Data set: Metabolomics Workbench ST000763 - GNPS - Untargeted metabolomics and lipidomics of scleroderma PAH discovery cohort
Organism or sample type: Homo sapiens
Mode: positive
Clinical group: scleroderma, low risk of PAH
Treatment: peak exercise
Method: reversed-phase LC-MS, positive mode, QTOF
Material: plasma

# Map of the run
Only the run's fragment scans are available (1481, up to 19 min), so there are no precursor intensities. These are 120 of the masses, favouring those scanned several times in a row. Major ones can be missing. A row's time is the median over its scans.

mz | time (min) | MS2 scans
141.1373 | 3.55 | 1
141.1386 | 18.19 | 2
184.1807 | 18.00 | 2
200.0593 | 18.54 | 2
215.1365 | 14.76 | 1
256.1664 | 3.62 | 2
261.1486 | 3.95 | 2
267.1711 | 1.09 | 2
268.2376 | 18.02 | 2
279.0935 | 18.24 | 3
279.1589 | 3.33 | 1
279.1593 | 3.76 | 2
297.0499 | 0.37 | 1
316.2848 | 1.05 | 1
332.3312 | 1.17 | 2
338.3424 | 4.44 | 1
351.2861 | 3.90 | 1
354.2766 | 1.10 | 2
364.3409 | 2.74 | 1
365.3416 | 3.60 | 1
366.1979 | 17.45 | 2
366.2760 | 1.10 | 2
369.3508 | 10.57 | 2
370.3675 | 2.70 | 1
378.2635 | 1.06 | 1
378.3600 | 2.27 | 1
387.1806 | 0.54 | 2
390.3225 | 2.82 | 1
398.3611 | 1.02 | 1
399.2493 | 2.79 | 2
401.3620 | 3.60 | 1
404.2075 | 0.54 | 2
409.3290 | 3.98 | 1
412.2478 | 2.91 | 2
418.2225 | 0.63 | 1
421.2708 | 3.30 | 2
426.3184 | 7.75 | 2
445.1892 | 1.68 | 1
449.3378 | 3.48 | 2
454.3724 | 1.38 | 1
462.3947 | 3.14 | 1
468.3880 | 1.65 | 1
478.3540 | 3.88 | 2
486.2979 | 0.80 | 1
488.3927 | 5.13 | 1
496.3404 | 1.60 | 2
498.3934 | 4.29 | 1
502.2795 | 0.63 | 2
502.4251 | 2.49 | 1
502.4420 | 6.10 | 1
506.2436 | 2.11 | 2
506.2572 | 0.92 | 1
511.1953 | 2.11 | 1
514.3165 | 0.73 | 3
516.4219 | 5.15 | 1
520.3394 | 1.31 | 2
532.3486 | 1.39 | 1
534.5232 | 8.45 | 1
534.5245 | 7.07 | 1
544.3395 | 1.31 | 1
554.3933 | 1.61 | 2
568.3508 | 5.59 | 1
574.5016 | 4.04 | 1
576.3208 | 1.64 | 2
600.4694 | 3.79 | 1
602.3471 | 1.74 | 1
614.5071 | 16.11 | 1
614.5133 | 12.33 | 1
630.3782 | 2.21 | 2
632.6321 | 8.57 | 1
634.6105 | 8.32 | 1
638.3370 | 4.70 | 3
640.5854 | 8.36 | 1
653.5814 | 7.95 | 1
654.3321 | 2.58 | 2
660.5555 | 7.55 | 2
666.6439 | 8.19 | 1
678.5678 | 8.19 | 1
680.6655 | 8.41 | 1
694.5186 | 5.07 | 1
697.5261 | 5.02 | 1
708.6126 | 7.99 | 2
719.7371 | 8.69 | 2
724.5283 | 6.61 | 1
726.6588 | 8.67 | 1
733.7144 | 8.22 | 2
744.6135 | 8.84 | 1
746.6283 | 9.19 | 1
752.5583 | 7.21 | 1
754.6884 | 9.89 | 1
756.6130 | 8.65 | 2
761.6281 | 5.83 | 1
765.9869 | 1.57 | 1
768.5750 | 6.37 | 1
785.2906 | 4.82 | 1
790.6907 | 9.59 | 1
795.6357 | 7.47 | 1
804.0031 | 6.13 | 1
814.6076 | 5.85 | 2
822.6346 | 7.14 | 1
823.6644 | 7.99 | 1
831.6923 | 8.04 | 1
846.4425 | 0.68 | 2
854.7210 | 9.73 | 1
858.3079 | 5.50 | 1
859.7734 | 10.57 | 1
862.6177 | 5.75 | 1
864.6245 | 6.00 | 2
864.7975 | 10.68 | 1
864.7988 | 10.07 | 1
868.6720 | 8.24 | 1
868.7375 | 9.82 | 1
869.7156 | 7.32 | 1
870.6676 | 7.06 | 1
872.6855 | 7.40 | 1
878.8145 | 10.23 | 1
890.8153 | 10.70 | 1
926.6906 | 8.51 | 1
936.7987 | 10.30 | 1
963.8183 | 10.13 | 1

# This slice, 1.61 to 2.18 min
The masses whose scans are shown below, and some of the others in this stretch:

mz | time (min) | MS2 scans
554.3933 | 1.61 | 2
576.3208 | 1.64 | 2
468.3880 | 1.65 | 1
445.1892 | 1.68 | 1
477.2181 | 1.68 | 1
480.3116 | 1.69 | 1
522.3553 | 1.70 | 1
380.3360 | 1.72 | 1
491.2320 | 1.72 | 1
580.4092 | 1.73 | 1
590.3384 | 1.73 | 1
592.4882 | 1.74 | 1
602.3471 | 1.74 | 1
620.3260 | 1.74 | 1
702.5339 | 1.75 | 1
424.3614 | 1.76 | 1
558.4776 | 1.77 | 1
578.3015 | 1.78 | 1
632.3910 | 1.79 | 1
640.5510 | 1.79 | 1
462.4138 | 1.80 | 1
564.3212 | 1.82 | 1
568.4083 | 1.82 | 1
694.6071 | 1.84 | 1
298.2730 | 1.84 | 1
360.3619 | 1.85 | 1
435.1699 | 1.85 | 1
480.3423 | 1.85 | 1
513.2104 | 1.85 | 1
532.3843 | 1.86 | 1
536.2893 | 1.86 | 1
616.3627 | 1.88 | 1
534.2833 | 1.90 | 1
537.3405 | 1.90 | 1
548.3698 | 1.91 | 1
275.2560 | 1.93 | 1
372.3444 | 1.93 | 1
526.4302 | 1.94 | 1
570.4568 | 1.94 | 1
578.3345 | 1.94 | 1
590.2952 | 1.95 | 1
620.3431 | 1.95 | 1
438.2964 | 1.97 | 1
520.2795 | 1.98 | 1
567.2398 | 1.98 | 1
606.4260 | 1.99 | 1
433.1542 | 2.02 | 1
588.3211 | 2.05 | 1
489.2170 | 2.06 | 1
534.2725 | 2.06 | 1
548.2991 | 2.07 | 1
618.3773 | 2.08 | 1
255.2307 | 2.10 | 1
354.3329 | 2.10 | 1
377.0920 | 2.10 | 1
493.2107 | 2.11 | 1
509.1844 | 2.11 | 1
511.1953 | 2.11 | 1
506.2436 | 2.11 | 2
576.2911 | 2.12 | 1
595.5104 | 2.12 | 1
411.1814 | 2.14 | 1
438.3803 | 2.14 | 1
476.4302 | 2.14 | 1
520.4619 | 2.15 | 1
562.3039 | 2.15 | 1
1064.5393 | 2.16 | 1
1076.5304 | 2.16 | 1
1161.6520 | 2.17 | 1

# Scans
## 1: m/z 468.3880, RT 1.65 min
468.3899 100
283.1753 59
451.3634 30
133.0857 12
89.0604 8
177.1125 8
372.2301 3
Ion C24H54NO7+, likely [M+NH4]+ of C24H50O7; structure open. Confidence 0.98. Class: Organooxygen compounds.
Annotated peaks:
- 283.1753 = C12H27O7+
- 451.3634 = C24H51O7+ (NH3 lost)
- 468.3899 = C24H54NO7+ (precursor)
Possible structures for C24H50O7 [M+NH4]+ (probability):
- Hexaethylene glycol monododecyl ether, CCCCCCCCCCCCOCCOCCOCCOCCOCCOCCO: 0.45
- CCCCCCCCCCC(C)OCCOCCOCCOCCOCCOCCO (in silico): 0.04
- CCCCCCCC(CCCC)OCCOCCOCCOCCOCCOCCO: 0.03
- other: 0.48

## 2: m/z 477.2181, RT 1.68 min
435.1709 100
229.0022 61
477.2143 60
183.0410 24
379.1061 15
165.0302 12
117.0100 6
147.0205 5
Tentative composition C22H39O7P2+. Confidence 0.74. Class: Benzene and substituted derivatives.
Annotated peaks:
- 147.0205 = C5H8O3P+
- 229.0022 = C5H11O6P2+
- 379.1061 = C15H25O7P2+ (C7H14 lost)
- 435.1709 = C19H33O7P2+ (C3H6 lost)
- 477.2143 = C22H39O7P2+ (precursor)

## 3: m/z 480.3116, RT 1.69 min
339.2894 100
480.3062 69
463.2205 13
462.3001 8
Tentative formulas, best first: C30H42NO4+ 0.74. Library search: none.

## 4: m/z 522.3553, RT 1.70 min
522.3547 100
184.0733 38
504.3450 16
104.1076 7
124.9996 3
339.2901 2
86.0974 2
Lipid: LPC 18:1 (C26H52NO7P, [M+H]+).
Annotated peaks:
- 86.0974 = C5H12N+
- 104.1076 = C5H14NO+
- 124.9996 = C2H6O4P+
- 184.0733 = C5H15NO4P+
- 339.2901 = C21H39O3+
- 504.3450 = C26H51NO6P+ (H2O lost)
- 522.3547 = C26H53NO7P+ (precursor)

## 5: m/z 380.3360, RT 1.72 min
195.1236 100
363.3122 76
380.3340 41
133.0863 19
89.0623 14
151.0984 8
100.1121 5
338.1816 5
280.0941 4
Likely 3,6,9,12-Tetraoxatetracosan-1-ol, CCCCCCCCCCCCOCCOCCOCCOCCO or a close isomer (C20H42O5, [M+NH4]+). Confidence 0.78.
Annotated peaks:
- 195.1236 = C8H19O5+
- 363.3122 = C20H43O5+ (NH3 lost)
- 380.3340 = C20H46NO5+ (precursor)

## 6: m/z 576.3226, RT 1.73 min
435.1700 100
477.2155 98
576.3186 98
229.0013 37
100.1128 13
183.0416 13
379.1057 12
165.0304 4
Low-mass fragments fit 100.1128 C6H14N+. Tentative formulas, best first: C28H52NO7P2+ 0.10. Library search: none.

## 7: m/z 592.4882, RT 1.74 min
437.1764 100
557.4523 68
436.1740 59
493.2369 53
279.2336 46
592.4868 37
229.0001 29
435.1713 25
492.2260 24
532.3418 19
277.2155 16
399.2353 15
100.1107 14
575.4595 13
Tentative composition C36H66NO5+. This scan alone may not settle the call.

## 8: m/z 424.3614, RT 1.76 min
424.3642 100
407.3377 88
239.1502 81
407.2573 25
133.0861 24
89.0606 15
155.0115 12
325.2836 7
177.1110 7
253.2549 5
Likely Laureth-5, CCCCCCCCCCCCOCCOCCOCCOCCOCCO or a close isomer (C22H46O6, [M+NH4]+). Confidence 0.77. Class: Organooxygen compounds.
Annotated peaks:
- 239.1502 = C10H23O6+
- 407.3377 = C22H47O6+ (NH3 lost)
- 424.3642 = C22H50NO6+ (precursor)

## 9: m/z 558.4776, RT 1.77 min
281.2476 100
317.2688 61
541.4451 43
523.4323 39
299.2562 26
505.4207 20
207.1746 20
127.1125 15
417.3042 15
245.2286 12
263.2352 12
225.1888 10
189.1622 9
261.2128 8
Low-mass fragments fit 127.1125 C8H15O+. No formula scored well. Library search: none.

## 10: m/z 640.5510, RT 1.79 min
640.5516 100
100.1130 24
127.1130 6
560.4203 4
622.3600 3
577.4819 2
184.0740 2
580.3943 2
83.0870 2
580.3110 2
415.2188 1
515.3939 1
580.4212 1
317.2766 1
Tentative composition C38H74NO6+. Confidence 0.55.
Annotated peaks:
- 577.4819 = C36H65O5+
- 640.5516 = C38H74NO6+ (precursor)

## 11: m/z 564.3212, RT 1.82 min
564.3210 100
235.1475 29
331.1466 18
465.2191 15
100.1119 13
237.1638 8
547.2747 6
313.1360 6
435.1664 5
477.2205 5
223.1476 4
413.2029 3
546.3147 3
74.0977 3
Precursor loses H2O to 546.3147. Low-mass fragments fit 100.1119 C6H14N+. No formula scored well. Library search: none.

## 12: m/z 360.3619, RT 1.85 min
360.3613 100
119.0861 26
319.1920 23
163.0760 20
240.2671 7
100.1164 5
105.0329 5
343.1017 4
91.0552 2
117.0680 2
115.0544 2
[M]+ of C25H46N; a weak lead is (4-ethylphenyl)methyl-dimethyl-tetradecylazanium, CCCCCCCCCCCCCC[N+](C)(C)Cc1ccc(CC)cc1 or something close to it.

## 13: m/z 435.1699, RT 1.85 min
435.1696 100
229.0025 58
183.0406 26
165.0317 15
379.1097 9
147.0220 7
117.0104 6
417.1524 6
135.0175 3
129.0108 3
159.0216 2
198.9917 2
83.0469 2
Ion C19H33O7P2+, likely [M+H]+ of C19H32O7P2; structure open. Confidence 0.94. Class: Benzene and substituted derivatives.
Annotated peaks:
- 159.0216 = C6H8O3P+
- 165.0317 = C5H10O4P+
- 198.9917 = C4H9O5P2+
- 229.0025 = C5H11O6P2+
- 379.1097 = C15H25O7P2+ (C4H8 lost)
- 435.1696 = C19H33O7P2+ (precursor)
Possible structures for C19H32O7P2 [M+H]+ (probability):
- CC(C)(C)c1ccc(OP2OCC(CO)(COP(O)O)CO2)c(C(C)(C)C)c1 (in silico): 0.20
- other: 0.80

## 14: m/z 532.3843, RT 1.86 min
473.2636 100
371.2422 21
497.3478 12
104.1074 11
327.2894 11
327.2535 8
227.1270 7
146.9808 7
Tentative composition C28H54NO8+. This spectrum alone may not be enough to confirm it.

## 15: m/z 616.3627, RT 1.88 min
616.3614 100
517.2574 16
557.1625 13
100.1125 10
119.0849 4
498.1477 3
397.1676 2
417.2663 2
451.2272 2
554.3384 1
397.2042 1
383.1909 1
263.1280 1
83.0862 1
Low-mass fragments fit 100.1125 C6H14N+, 83.0862 C6H11+. No formula scored well. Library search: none.

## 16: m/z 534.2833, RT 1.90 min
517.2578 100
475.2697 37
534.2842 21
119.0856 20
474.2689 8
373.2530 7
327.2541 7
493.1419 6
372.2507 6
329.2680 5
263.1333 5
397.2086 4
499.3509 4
Precursor loses NH3 to 517.2578. Low-mass fragments fit 119.0856 C9H11+. Tentative formulas, best first: C25H45NO9P+ 0.48. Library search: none.

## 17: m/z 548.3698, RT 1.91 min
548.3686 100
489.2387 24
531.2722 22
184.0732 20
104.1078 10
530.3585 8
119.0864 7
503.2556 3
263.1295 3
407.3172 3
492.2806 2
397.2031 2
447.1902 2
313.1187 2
lysophosphatidylcholine; LPC 20:2; C28H54NO7P; [M+H]+.
Annotated peaks:
- 104.1078 = C5H14NO+
- 119.0864 = C9H11+
- 184.0732 = C5H15NO4P+
- 263.1295 = C15H19O4+
- 407.3172 = C25H43O4+
- 530.3585 = C28H53NO6P+ (H2O lost)
- 548.3686 = C28H55NO7P+ (precursor)

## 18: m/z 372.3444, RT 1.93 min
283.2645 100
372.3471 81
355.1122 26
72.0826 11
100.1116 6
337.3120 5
Tentative composition C22H46NO3+. This scan alone may not settle the call. Confidence 0.75.
Annotated peaks:
- 100.1116 = C6H14N+
- 283.2645 = C18H35O2+ (C4H11NO lost)
- 337.3120 = C22H41O2+ (H2O + NH3 lost)
- 372.3471 = C22H46NO3+ (precursor)
Possible structures for C22H46NO3 [M]+ (probability):
- 2-hexadecanoyloxyethyl-(2-hydroxyethyl)-dimethylazanium, CCCCCCCCCCCCCCCC(=O)OCC[N+](C)(C)CCO: 0.23
- other: 0.77

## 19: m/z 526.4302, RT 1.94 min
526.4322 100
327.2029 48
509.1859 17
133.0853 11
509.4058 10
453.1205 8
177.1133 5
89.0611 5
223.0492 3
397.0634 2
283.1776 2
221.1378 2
Ion C27H60NO8+, likely [M+NH4]+ of C27H56O8; structure open. Confidence 0.92. Class: Organooxygen compounds.
Annotated peaks:
- 327.2029 = C14H31O8+
- 509.4058 = C27H57O8+ (NH3 lost)
- 526.4322 = C27H60NO8+ (precursor)

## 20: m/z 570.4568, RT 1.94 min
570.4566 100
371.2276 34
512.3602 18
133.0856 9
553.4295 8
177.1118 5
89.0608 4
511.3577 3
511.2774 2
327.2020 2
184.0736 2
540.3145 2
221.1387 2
Ion C29H64NO9+, likely [M+NH4]+ of C29H60O9; structure open. Confidence 0.74.
Annotated peaks:
- 89.0608 = C4H9O2+
- 133.0856 = C6H13O3+
- 177.1118 = C8H17O4+
- 221.1387 = C10H21O5+
- 327.2020 = C14H31O8+
- 371.2276 = C16H35O9+
- 553.4295 = C29H61O9+ (NH3 lost)
- 570.4566 = C29H64NO9+ (precursor)
Possible structures for C29H60O9 [M+NH4]+ (probability):
- CCCCCCCCCCCC(C)OCCOCCOCCOCCOCCOCCOCCOCCO: 0.27
- CCCCCCCCCCCCCOCCOCCOCCOCCOCCOCCOCCOCCO: 0.14
- CC(C)CCCCCCCCCCOCCOCCOCCOCCOCCOCCOCCOCCO: 0.05
- other: 0.54

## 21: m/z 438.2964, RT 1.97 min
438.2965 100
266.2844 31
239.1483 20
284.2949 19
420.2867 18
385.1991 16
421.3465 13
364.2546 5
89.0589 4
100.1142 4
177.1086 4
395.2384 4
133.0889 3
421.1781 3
Lipid LPE O-16:1 (C21H44NO6P, [M+H]+); chains and positions are not fixed. Confidence 0.91.
Annotated peaks:
- 266.2844 = C18H36N+
- 284.2949 = C18H38NO+
- 420.2867 = C21H43NO5P+ (H2O lost)
- 438.2965 = C21H45NO6P+ (precursor)

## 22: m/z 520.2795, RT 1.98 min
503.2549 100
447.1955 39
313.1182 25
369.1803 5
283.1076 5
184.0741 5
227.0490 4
Precursor loses NH3 to 503.2549. Tentative formulas, best first: C25H43N3NaO5S+ 0.09. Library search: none.

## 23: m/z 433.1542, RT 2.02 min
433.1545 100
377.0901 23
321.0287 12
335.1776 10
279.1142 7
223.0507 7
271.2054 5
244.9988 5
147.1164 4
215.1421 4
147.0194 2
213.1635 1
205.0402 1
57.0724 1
Precursor loses H3PO4 to 335.1776. Low-mass fragments fit 147.1164 C11H15+. No formula scored well. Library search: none.

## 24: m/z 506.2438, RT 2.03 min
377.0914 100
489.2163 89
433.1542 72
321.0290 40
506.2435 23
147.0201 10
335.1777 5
Ion C23H42NO7P2+, likely [M+NH4]+ of C23H38O7P2; structure open. Confidence 0.81.
Annotated peaks:
- 147.0201 = C5H8O3P+
- 321.0290 = C11H15O7P2+
- 335.1777 = C19H28O3P+
- 377.0914 = C15H23O7P2+
- 433.1542 = C19H31O7P2+ (C4H11N lost)
- 489.2163 = C23H39O7P2+ (NH3 lost)
- 506.2435 = C23H42NO7P2+ (precursor)
Possible structures for C23H38O7P2 [M+NH4]+ (probability):
- CC(C)(C)c1cc(C(C)(C)C)c(OP2OCC3(CO2)COP(=O)(O)OC3)c(C(C)(C)C)c1 (in silico): 0.18
- other: 0.82

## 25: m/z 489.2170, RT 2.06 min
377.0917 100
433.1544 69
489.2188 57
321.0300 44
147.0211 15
Comes out with scan 24, and together they fit one molecule, C23H38O7P2, as [M+NH4]+ there and [M+H]+ here. The ion is then C23H39O7P2+.
Annotated peaks:
- 147.0211 = C5H8O3P+
- 321.0300 = C11H15O7P2+
- 377.0917 = C15H23O7P2+
- 433.1544 = C19H31O7P2+ (C4H8 lost)
- 489.2188 = C23H39O7P2+ (precursor)

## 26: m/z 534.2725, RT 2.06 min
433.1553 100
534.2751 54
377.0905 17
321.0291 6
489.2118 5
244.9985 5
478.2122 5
Tentative formulas, best first: C29H41KN3O4+ 0.75; C25H44NO9S+ 0.18. Top candidate: [M+K]+ of C29H41N3O4. Under C29H41KN3O4+: assigned product ions: 478.2122 C25H33KN3O4+, 433.1553 C23H26KN2O4+, 377.0905 C19H18KN2O4+, 321.0291 C15H10KN2O4+. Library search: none.

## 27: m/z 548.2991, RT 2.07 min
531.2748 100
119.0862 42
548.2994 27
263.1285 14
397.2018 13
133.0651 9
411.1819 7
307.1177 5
Ion C33H42NO6+, likely [M+NH4]+ of C33H38O6; structure open. Confidence 0.90.
Annotated peaks:
- 119.0862 = C9H11+
- 133.0651 = C9H9O+
- 263.1285 = C15H19O4+
- 307.1177 = C16H19O6+
- 397.2018 = C24H29O5+
- 411.1819 = C24H27O6+
- 531.2748 = C33H39O6+ (NH3 lost)
- 548.2994 = C33H42NO6+ (precursor)

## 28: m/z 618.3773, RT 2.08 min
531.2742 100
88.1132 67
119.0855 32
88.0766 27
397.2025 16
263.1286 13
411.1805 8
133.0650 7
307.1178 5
Low-mass fragments fit 119.0855 C9H11+, 88.1132 C5H14N+, 88.0766 C4H10NO+. Tentative formulas, best first: C38H52NO6+ 0.20. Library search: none.

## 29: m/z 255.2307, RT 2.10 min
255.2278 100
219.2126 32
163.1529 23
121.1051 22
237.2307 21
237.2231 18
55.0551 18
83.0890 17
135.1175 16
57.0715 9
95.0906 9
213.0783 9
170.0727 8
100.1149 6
Low-mass fragments fit 55.0551 C4H7+. No formula scored well. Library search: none.

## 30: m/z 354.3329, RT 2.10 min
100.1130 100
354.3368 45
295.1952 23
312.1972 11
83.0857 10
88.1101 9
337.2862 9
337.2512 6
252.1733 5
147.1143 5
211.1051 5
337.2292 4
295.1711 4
Low-mass fragments fit 100.1130 C6H14N+, 83.0857 C6H11+. No formula scored well. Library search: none.

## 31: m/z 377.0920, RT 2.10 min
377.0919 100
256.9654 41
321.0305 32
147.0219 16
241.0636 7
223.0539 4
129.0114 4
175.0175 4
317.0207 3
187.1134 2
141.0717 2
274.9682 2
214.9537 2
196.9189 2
Likely iron adduct ion: FeC17H23NO5+. Confidence 0.82.

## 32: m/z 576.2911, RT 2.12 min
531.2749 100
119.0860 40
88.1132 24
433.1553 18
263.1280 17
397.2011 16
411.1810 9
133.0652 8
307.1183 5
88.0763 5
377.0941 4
Low-mass fragments fit 119.0860 C9H11+, 88.1132 C5H14N+, 88.0763 C4H10NO+. No formula scored well. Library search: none.

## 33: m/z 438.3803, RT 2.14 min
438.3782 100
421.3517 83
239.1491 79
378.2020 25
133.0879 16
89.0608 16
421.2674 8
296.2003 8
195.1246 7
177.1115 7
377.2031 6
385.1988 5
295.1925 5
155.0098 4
Ion C23H52NO6+, likely [M+NH4]+ of C23H48O6; structure open. Confidence 0.97. Class: Organooxygen compounds.
Annotated peaks:
- 239.1491 = C10H23O6+
- 421.3517 = C23H49O6+ (NH3 lost)
- 438.3782 = C23H52NO6+ (precursor)

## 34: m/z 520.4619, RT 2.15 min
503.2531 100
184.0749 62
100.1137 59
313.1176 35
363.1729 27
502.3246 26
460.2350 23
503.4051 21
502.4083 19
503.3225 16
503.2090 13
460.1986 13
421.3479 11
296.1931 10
No formula scored well. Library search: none.

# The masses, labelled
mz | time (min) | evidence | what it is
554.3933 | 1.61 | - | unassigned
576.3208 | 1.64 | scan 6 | unassigned
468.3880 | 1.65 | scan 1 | probably C24H50O7 [M+NH4]+, in a PEG-type series, so probably a contaminant
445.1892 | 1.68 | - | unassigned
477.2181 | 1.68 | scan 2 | tentatively C22H39O7P2+
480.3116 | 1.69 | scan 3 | unassigned
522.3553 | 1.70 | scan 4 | LPC 18:1, C26H52NO7P [M+H]+
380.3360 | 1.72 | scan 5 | likely 3,6,9,12-Tetraoxatetracosan-1-ol or an isomer, C20H42O5 [M+NH4]+, usually a lab contaminant
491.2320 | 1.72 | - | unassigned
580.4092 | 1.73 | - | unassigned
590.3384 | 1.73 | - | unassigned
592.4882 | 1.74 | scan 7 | tentatively C36H66NO5+
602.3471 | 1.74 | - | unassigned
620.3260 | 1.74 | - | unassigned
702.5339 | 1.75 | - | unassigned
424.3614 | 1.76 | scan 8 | likely Laureth-5 or an isomer, C22H46O6 [M+NH4]+, usually a lab contaminant
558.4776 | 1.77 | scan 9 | unassigned
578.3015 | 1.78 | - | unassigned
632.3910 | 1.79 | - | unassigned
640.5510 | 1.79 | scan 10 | tentatively C38H74NO6+
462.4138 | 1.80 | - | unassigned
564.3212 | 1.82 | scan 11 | unassigned
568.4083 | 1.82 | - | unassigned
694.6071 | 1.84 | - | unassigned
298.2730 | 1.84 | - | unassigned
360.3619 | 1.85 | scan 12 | tentatively (4-ethylphenyl)methyl-dimethyl-tetradecylazanium or an isomer, C25H46N [M]+, usually a lab contaminant
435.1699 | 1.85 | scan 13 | probably C19H32O7P2 [M+H]+
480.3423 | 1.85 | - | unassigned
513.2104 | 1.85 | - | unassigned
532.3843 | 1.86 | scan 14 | tentatively C28H54NO8+
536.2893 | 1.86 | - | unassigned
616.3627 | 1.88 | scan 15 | unassigned
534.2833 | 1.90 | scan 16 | unassigned
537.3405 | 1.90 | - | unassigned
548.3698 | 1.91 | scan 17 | LPC 20:2, C28H54NO7P [M+H]+
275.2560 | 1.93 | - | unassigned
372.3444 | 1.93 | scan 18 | tentatively C22H46NO3+
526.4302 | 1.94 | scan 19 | probably C27H56O8 [M+NH4]+
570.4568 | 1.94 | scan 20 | probably C29H60O9 [M+NH4]+
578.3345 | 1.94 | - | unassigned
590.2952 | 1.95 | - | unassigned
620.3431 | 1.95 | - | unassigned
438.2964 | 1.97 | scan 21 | LPE O-16:1, C21H44NO6P [M+H]+
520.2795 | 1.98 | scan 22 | unassigned
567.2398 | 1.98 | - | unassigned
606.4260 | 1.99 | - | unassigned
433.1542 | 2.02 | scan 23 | unassigned
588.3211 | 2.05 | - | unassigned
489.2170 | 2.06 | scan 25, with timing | probably [M+H]+ of the molecule that gives 506.2436 (C23H38O7P2)
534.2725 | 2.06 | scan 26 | unassigned
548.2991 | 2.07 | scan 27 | probably C33H38O6 [M+NH4]+
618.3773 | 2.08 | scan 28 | unassigned
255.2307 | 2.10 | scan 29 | unassigned
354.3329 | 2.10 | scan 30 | unassigned
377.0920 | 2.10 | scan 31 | probably an iron adduct ion
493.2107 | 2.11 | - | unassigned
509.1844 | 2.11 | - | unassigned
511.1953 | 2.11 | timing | probably [M+Na]+ of the molecule that gives 506.2436 (C23H38O7P2)
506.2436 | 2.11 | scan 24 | probably C23H38O7P2 [M+NH4]+
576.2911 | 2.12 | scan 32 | unassigned
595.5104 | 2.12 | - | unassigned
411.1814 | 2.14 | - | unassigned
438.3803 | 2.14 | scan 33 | probably C23H48O6 [M+NH4]+
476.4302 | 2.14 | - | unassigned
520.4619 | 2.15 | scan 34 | unassigned
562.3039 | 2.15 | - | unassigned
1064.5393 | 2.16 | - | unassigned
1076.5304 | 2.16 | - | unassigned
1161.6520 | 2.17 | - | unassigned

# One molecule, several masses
- At 2.11 min, 3 masses probably come from one molecule, C23H38O7P2: 506.2436 [M+NH4]+, 489.2170 [M+H]+ and 511.1953 [M+Na]+.